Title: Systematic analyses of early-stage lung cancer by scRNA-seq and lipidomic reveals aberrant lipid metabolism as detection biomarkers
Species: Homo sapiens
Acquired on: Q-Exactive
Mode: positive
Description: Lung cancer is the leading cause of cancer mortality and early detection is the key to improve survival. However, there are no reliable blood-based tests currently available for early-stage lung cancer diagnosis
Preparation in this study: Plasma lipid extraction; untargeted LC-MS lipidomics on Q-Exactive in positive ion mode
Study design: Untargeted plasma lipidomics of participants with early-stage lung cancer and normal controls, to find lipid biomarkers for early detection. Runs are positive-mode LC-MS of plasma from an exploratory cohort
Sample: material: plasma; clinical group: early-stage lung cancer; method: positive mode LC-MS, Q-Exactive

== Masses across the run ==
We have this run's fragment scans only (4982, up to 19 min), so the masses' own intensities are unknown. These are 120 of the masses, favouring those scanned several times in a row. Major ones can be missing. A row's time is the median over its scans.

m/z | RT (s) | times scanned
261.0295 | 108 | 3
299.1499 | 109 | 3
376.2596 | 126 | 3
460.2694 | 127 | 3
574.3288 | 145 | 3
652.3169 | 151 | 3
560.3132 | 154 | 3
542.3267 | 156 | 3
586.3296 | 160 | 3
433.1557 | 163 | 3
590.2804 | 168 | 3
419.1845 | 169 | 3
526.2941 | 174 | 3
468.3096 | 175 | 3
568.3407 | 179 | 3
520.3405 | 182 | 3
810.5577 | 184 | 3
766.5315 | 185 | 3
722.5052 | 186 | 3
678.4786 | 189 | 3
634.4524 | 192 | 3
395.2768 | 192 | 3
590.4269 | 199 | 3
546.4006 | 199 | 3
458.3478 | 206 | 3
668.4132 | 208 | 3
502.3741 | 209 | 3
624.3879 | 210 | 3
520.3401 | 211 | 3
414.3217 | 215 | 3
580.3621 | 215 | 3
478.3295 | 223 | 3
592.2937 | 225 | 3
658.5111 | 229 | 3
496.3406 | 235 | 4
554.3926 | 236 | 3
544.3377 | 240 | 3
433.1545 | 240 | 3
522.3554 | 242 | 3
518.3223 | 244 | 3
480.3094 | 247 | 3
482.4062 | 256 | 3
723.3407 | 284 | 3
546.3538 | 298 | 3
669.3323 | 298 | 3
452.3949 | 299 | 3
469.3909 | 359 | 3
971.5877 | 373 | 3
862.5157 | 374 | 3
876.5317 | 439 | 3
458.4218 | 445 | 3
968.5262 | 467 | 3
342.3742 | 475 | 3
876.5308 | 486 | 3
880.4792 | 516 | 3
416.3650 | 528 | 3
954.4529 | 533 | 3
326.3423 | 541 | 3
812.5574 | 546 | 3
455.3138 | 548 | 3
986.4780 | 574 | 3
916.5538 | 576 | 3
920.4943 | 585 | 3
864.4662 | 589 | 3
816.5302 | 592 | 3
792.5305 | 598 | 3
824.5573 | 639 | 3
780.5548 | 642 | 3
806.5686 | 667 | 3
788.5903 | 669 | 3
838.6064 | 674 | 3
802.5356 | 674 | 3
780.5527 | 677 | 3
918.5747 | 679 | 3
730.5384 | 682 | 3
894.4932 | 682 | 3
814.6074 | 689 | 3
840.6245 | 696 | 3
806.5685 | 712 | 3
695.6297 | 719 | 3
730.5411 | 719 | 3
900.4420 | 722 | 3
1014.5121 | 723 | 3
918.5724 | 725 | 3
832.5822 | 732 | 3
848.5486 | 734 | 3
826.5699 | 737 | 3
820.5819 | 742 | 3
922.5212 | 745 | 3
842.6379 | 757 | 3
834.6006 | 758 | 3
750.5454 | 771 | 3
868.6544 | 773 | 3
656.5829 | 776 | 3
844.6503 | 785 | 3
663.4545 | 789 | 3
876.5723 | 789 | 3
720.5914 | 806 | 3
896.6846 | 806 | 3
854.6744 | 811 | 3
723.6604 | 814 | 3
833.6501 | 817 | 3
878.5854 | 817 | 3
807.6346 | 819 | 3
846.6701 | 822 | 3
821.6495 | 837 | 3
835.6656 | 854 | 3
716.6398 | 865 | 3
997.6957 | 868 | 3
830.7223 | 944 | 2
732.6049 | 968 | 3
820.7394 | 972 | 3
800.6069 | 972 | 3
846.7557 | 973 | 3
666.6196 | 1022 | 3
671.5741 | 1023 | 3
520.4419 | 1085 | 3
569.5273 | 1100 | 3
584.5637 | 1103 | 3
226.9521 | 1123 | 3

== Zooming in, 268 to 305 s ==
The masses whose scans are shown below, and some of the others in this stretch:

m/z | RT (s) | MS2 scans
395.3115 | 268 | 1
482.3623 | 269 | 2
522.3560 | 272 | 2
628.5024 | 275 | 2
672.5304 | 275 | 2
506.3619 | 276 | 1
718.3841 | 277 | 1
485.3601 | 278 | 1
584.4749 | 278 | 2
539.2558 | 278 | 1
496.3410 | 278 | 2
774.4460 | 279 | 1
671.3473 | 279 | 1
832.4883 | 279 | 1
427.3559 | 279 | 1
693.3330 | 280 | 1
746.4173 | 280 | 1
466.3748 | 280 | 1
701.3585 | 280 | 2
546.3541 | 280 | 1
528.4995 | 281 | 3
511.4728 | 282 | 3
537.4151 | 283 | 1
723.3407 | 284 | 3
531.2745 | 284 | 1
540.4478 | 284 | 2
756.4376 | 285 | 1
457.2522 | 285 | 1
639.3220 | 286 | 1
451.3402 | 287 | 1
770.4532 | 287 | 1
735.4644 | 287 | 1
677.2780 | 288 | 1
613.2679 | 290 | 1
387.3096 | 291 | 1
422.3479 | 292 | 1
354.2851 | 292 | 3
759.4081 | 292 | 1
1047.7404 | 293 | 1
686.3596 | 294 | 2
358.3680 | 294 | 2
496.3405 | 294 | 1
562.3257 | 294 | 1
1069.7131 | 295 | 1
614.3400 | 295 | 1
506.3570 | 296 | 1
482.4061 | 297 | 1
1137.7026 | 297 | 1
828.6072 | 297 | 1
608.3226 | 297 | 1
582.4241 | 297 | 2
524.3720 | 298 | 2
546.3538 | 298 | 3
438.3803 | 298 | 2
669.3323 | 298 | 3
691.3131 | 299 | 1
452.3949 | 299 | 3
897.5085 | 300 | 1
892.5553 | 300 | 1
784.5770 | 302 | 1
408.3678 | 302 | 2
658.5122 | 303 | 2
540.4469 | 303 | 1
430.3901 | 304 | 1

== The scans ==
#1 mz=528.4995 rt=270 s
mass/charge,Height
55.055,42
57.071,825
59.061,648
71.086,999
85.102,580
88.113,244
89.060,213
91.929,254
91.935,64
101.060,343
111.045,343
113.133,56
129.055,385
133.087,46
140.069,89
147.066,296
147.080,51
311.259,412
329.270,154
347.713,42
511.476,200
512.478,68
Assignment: Ion formula C32H66NO4+; adduct and structure open. Estimated probability 0.95. Class: Fatty Acyls.
Peak assignments: 511.476 = C32H63O4+ (loss of NH3); 329.270 = C19H37O4+; 147.066 = C6H11O4+; 129.055 = C6H9O3+; 113.133 = C8H17+; 111.045 = C6H7O2+; 101.060 = C5H9O2+; 85.102 = C6H13+; 71.086 = C5H11+; 57.071 = C4H9+; 55.055 = C4H7+

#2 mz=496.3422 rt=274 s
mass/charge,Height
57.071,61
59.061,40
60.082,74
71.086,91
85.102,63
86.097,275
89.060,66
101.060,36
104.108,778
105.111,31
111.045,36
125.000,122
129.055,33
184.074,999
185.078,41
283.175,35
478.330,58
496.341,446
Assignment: Level 3: LPC 16:0 | C24H50NO7P | [M+H]+.
Peak assignments: 496.341 = precursor; 478.330 = C24H49NO6P+ (loss of H2O); 184.074 = C5H15NO4P+; 125.000 = C2H6O4P+; 104.108 = C5H14NO+; 86.097 = C5H12N+; 85.102 = C6H13+; 71.086 = C5H11+; 60.082 = C3H10N+; 57.071 = C4H9+

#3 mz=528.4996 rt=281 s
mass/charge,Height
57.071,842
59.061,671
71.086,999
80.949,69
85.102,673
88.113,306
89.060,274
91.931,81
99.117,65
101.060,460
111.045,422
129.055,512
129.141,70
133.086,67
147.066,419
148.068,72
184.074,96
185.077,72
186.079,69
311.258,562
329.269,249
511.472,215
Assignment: Ion formula C32H66NO4+; adduct and structure open. Estimated probability 0.95.
Peak assignments: 511.472 = C32H63O4+ (loss of NH3); 329.269 = C19H37O4+; 147.066 = C6H11O4+; 129.055 = C6H9O3+; 111.045 = C6H7O2+; 101.060 = C5H9O2+; 99.117 = C7H15+; 85.102 = C6H13+; 71.086 = C5H11+; 57.071 = C4H9+

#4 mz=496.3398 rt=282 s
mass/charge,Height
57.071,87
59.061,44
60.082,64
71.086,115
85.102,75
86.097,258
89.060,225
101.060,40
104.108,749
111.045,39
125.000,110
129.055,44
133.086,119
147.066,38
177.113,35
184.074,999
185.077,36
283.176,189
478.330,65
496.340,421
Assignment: [M+H]+ of LPC 16:0, C24H50NO7P (rule-based lipid annotation).
Peak assignments: 496.340 = precursor; 478.330 = C24H49NO6P+ (loss of H2O); 184.074 = C5H15NO4P+; 129.055 = C6H9O3+; 125.000 = C2H6O4P+; 104.108 = C5H14NO+; 86.097 = C5H12N+; 85.102 = C6H13+; 71.086 = C5H11+; 60.082 = C3H10N+; 57.071 = C4H9+

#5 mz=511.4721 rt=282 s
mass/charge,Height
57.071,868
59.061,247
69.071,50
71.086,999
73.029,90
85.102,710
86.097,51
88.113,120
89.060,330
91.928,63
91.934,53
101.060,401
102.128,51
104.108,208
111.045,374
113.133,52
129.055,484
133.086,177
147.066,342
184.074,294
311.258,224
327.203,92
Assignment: Ion formula C32H63O4+; adduct and structure open. Estimated probability 0.99.
Peak assignments: 311.258 = C19H35O3+; 147.066 = C6H11O4+; 129.055 = C6H9O3+; 113.133 = C8H17+; 111.045 = C6H7O2+; 101.060 = C5H9O2+; 85.102 = C6H13+; 73.029 = C3H5O2+; 71.086 = C5H11+; 69.071 = C5H9+; 57.071 = C4H9+

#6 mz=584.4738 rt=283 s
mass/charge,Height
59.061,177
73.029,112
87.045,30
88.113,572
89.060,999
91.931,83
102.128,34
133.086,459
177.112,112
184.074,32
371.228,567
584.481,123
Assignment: Ion formula C30H66NO9+; adduct and structure open. Estimated probability 0.97. Class: Organooxygen compounds.
Peak assignments: 584.481 = precursor; 371.228 = C16H35O9+; 177.112 = C8H17O4+; 133.086 = C6H13O3+; 89.060 = C4H9O2+; 73.029 = C3H5O2+

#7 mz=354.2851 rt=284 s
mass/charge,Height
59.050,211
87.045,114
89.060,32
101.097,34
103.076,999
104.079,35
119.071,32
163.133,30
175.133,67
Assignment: C17H40NO6+; most likely C17H36O6 as [M+NH4]+. No structure assigned. Estimated probability 0.95.
Peak assignments: 175.133 = C9H19O3+; 103.076 = C5H11O2+; 87.045 = C4H7O2+; 59.050 = C3H7O+
Chance of each structure for C17H36O6 [M+NH4]+: CCCCOCCOCCOCOCCOCCOCCCC: 0.42; something else: 0.58

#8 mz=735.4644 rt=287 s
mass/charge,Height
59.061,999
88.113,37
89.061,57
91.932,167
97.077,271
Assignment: By mass alone: 97.077 C5H9N2+, 89.061 C4H9O2+, 59.061 C2H7N2+.

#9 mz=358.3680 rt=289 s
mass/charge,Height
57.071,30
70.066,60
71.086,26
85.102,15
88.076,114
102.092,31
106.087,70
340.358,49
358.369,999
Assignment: Ion formula C22H48NO2+; adduct and structure open. Estimated probability 1.00.
Peak assignments: 358.369 = precursor; 340.358 = C22H46NO+ (loss of H2O); 85.102 = C6H13+; 71.086 = C5H11+; 57.071 = C4H9+

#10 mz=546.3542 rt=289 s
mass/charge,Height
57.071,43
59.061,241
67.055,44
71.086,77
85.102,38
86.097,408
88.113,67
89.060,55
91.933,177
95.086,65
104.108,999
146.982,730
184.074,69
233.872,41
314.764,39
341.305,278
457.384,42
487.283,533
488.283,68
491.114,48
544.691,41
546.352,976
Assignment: [M+Na]+ of C26H54NO7P. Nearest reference: LPC 18:0; the fit is partial.
Peak assignments: 546.352 = precursor; 487.283 = C23H45NaO7P+ (loss of C3H9N); 341.305 = C21H41O3+; 146.982 = C2H5NaO4P+; 104.108 = C5H14NO+; 95.086 = C7H11+; 86.097 = C5H12N+; 85.102 = C6H13+; 71.086 = C5H11+; 57.071 = C4H9+

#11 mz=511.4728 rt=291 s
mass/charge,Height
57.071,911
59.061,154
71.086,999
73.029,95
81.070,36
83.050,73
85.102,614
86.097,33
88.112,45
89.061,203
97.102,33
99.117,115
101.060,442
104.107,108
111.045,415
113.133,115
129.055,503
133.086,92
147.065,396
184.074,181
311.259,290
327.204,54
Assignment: Ion formula C32H63O4+; adduct and structure open. Estimated probability 0.99.
Peak assignments: 311.259 = C19H35O3+; 147.065 = C6H11O4+; 129.055 = C6H9O3+; 113.133 = C8H17+; 111.045 = C6H7O2+; 101.060 = C5H9O2+; 99.117 = C7H15+; 85.102 = C6H13+; 83.050 = C5H7O+; 73.029 = C3H5O2+; 71.086 = C5H11+; 57.071 = C4H9+

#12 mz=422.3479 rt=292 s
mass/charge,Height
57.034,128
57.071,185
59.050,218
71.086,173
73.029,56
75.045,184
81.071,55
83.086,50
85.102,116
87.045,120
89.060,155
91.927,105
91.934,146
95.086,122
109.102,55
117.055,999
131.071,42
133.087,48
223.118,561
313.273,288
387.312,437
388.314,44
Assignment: C22H48NO6+; most likely C22H44O6 as [M+NH4]+. No structure assigned. Estimated probability 0.96.
Peak assignments: 387.312 = C22H43O5+ (loss of H2O + NH3); 313.273 = C19H37O3+; 223.118 = C9H19O6+; 131.071 = C6H11O3+; 117.055 = C5H9O3+; 109.102 = C8H13+; 95.086 = C7H11+; 87.045 = C4H7O2+; 85.102 = C6H13+; 83.086 = C6H11+; 81.071 = C6H9+; 75.045 = C3H7O2+; 73.029 = C3H5O2+; 71.086 = C5H11+; 59.050 = C3H7O+; 57.071 = C4H9+; 57.034 = C3H5O+

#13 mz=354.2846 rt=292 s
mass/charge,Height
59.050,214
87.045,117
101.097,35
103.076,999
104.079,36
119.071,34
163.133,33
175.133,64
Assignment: C17H40NO6+; most likely C17H36O6 as [M+NH4]+. No structure assigned. Estimated probability 0.95.
Peak assignments: 175.133 = C9H19O3+; 103.076 = C5H11O2+; 87.045 = C4H7O2+; 59.050 = C3H7O+
Chance of each structure for C17H36O6 [M+NH4]+: CCCCOCCOCCOCOCCOCCOCCCC: 0.42; something else: 0.58

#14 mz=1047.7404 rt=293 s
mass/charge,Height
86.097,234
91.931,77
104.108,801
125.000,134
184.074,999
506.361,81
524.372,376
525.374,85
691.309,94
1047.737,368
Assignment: Ion formula C52H109N2O14P2+; adduct and structure open. Estimated probability 0.99. Class: Glycerophospholipids.
Peak assignments: 1047.737 = precursor; 184.074 = C5H15NO4P+; 125.000 = C2H6O4P+; 104.108 = C5H14NO+; 86.097 = C5H12N+

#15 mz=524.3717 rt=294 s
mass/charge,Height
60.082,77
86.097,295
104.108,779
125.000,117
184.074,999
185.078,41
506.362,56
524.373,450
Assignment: Fragments are those of a lysophosphatidylcholine. Mass fits LPC 18:0, C26H54NO7P, as [M+H]+.
Peak assignments: 524.373 = precursor; 506.362 = C26H53NO6P+ (loss of H2O); 184.074 = C5H15NO4P+; 125.000 = C2H6O4P+; 104.108 = C5H14NO+; 86.097 = C5H12N+; 60.082 = C3H10N+

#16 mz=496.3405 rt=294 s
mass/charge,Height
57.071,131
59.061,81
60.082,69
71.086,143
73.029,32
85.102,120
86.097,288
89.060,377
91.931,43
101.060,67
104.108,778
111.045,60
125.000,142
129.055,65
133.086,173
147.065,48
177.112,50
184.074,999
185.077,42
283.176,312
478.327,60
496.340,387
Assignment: lysophosphatidylcholine; LPC 16:0; C24H50NO7P; [M+H]+.
Peak assignments: 496.340 = precursor; 184.074 = C5H15NO4P+; 147.065 = C6H11O4+; 129.055 = C6H9O3+; 125.000 = C2H6O4P+; 111.045 = C6H7O2+; 104.108 = C5H14NO+; 101.060 = C5H9O2+; 86.097 = C5H12N+; 85.102 = C6H13+; 71.086 = C5H11+; 60.082 = C3H10N+; 57.071 = C4H9+

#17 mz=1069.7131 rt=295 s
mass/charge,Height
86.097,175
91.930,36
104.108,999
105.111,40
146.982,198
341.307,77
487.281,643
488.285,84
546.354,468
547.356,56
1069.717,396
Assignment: Comes out with scan 10, and the two masses fit one molecule, C26H54NO7P, as [M+Na]+ there and [2M+Na]+ here. So this ion is probably C52H108N2NaO14P2+.
Peak assignments: 1069.717 = precursor; 104.108 = C5H14NO+; 86.097 = C5H12N+

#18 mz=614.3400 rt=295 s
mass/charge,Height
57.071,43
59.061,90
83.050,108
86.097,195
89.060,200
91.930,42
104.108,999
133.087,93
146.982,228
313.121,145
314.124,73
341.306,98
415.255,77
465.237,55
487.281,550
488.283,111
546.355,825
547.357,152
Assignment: By mass alone: 104.108 C5H14NO+, 89.060 C4H9O2+, 86.097 C5H12N+, 59.061 C2H7N2+.

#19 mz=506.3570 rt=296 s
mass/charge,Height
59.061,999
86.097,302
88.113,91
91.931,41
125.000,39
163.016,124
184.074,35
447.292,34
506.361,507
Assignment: Tentative composition C26H53NO6P+. A better scan would help confirm this. Some main peaks are unassigned, so the spectrum may be mixed.

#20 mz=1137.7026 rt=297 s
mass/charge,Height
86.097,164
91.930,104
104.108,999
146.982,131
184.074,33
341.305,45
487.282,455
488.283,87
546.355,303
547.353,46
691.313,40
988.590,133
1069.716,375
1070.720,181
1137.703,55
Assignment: By mass alone: 104.108 C5H14NO+, 86.097 C5H12N+.

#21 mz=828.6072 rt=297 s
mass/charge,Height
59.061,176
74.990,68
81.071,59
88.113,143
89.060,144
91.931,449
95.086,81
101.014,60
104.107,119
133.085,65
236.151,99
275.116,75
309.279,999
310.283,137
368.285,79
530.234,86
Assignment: [M+NH4]+ of C42H82O14; a weak lead is CCCCCCCCC=CCCCCCCCC(=O)OCCOCCOCCOCCOCCOCCOCCOCCOCCOCCOCCOCCO or something close to it. A better scan would help confirm this. Estimated probability 0.62.
Peak assignments: 368.285 = C21H38NO4+; 309.279 = C20H37O2+; 275.116 = C12H19O7+; 236.151 = C10H22NO5+; 95.086 = C7H11+; 89.060 = C4H9O2+; 81.071 = C6H9+

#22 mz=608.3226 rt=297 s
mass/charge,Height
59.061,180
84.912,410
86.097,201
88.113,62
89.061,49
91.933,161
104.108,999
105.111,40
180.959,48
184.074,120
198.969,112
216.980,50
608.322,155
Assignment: By mass alone: 104.108 C5H14NO+, 88.113 C5H14N+, 86.097 C5H12N+, 59.061 C2H7N2+.

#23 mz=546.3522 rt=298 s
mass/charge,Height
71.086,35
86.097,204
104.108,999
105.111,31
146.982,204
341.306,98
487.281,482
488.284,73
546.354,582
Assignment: Ion formula C26H54NNaO7P+; adduct and structure open. Estimated probability 1.00. Class: Glycerophospholipids.
Peak assignments: 546.354 = precursor; 487.281 = C23H45NaO7P+ (loss of C3H9N); 341.306 = C21H41O3+; 146.982 = C2H5NaO4P+; 104.108 = C5H14NO+; 86.097 = C5H12N+

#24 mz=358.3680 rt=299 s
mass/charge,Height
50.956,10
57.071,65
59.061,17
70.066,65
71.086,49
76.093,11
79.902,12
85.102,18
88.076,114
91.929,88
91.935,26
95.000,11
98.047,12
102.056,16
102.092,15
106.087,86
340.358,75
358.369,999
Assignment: Ion formula C22H48NO2+; adduct and structure open. Estimated probability 1.00.
Peak assignments: 358.369 = precursor; 340.358 = C22H46NO+ (loss of H2O); 85.102 = C6H13+; 71.086 = C5H11+; 57.071 = C4H9+

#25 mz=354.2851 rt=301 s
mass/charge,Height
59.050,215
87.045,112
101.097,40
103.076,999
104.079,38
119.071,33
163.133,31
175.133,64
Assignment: C17H40NO6+; most likely C17H36O6 as [M+NH4]+. No structure assigned. Estimated probability 0.95. Class: Organooxygen compounds.
Peak assignments: 175.133 = C9H19O3+; 103.076 = C5H11O2+; 87.045 = C4H7O2+; 59.050 = C3H7O+
Chance of each structure for C17H36O6 [M+NH4]+: CCCCOCCOCCOCOCCOCCOCCCC: 0.42; something else: 0.58

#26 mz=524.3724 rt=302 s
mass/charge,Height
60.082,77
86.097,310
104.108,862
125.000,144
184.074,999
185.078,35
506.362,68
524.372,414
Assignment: [M+H]+ of LPC 18:0, C26H54NO7P (rule-based lipid annotation).
Peak assignments: 524.372 = precursor; 506.362 = C26H53NO6P+ (loss of H2O); 184.074 = C5H15NO4P+; 125.000 = C2H6O4P+; 104.108 = C5H14NO+; 86.097 = C5H12N+; 60.082 = C3H10N+

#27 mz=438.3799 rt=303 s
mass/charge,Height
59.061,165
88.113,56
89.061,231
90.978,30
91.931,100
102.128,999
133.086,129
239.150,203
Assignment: Tentative composition C23H52NO6+. Estimated probability 0.76. Class: Organooxygen compounds.
Peak assignments: 239.150 = C10H23O6+

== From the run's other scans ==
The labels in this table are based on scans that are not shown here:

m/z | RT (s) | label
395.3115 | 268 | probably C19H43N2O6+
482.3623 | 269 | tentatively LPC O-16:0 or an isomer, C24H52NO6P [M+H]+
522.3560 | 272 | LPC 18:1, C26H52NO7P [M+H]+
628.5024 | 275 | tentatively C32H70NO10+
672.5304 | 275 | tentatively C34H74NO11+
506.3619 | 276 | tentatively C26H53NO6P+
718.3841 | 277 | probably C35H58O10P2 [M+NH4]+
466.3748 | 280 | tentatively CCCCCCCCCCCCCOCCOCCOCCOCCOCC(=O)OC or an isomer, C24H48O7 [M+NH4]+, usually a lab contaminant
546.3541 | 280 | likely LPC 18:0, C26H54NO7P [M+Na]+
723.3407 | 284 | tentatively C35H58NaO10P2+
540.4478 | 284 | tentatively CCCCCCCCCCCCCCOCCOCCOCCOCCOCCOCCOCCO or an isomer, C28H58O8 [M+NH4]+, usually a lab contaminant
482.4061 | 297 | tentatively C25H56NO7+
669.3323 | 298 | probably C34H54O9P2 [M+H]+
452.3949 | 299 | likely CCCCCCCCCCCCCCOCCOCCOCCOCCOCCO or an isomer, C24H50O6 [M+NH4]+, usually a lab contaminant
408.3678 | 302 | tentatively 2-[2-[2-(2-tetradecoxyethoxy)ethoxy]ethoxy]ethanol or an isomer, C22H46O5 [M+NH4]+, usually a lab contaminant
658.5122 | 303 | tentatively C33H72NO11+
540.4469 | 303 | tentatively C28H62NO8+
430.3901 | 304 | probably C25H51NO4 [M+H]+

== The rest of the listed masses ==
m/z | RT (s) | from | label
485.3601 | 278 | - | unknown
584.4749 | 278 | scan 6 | C30H66NO9+
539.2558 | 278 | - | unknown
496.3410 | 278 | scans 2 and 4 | LPC 16:0, C24H50NO7P [M+H]+
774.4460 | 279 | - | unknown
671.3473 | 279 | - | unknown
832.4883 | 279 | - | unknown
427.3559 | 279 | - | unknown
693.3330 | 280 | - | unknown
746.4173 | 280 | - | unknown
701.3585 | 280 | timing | probably [M+H]+ of the molecule that gives 718.3841 (C35H58O10P2)
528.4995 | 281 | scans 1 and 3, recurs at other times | C32H66NO4+ (perhaps background, or a peak's tail)
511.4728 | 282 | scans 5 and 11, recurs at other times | C32H63O4+ (perhaps background, or a peak's tail)
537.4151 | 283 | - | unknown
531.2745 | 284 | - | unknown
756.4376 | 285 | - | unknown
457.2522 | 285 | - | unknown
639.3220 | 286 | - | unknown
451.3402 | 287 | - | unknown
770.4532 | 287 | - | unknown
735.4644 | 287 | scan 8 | unknown
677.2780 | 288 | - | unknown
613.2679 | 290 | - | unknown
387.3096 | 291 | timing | probably [M+H-H2O]+ of the molecule that gives 422.3479 (C22H44O6)
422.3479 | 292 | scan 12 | probably C22H44O6 [M+NH4]+
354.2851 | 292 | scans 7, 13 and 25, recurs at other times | probably C17H36O6 [M+NH4]+ (perhaps background, or a peak's tail)
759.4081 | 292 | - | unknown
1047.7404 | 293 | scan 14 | C52H109N2O14P2+
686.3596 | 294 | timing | probably [M+NH4]+ of the molecule that gives 669.3323 (C34H54O9P2)
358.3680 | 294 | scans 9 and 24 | C22H48NO2+
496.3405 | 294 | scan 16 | LPC 16:0, C24H50NO7P [M+H]+
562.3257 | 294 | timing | probably [M+K]+ of the molecule that gives 546.3538 (tentatively LPC 18:0 or an isomer)
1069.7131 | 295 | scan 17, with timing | probably [2M+Na]+ of the molecule that gives 546.3538 (tentatively LPC 18:0 or an isomer)
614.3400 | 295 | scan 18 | unknown
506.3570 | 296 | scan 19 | tentatively C26H53NO6P+ (the spectrum may be mixed)
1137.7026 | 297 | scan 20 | unknown
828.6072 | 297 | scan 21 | tentatively CCCCCCCCC=CCCCCCCCC(=O)OCCOCCOCCOCCOCCOCCOCCOCCOCCOCCOCCOCCO or an isomer, C42H82O14 [M+NH4]+, usually a lab contaminant
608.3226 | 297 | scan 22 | unknown
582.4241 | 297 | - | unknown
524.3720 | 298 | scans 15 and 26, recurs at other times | LPC 18:0, C26H54NO7P [M+H]+ (perhaps background, or a peak's tail)
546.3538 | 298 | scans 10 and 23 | tentatively LPC 18:0 or an isomer, C26H54NO7P [M+Na]+
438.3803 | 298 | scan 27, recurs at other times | tentatively C23H52NO6+ (perhaps background, or a peak's tail)
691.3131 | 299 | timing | probably [M+Na]+ of the molecule that gives 669.3323 (C34H54O9P2)
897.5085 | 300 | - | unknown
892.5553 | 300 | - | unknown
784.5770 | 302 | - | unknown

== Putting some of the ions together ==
- At 277 s, 2 masses probably come from one molecule, C35H58O10P2: 718.3841 [M+NH4]+ and 701.3585 [M+H]+.
- At 292 s, 2 masses probably come from one molecule, C22H44O6: 422.3479 [M+NH4]+ and 387.3096 [M+H-H2O]+.
- At 298 s, 3 masses probably come from one molecule, tentatively LPC 18:0 or an isomer (C26H54NO7P): 546.3538 [M+Na]+, 562.3257 [M+K]+ and 1069.7131 [2M+Na]+.
- At 298 s, 3 masses probably come from one molecule, C34H54O9P2: 669.3323 [M+H]+, 691.3131 [M+Na]+ and 686.3596 [M+NH4]+.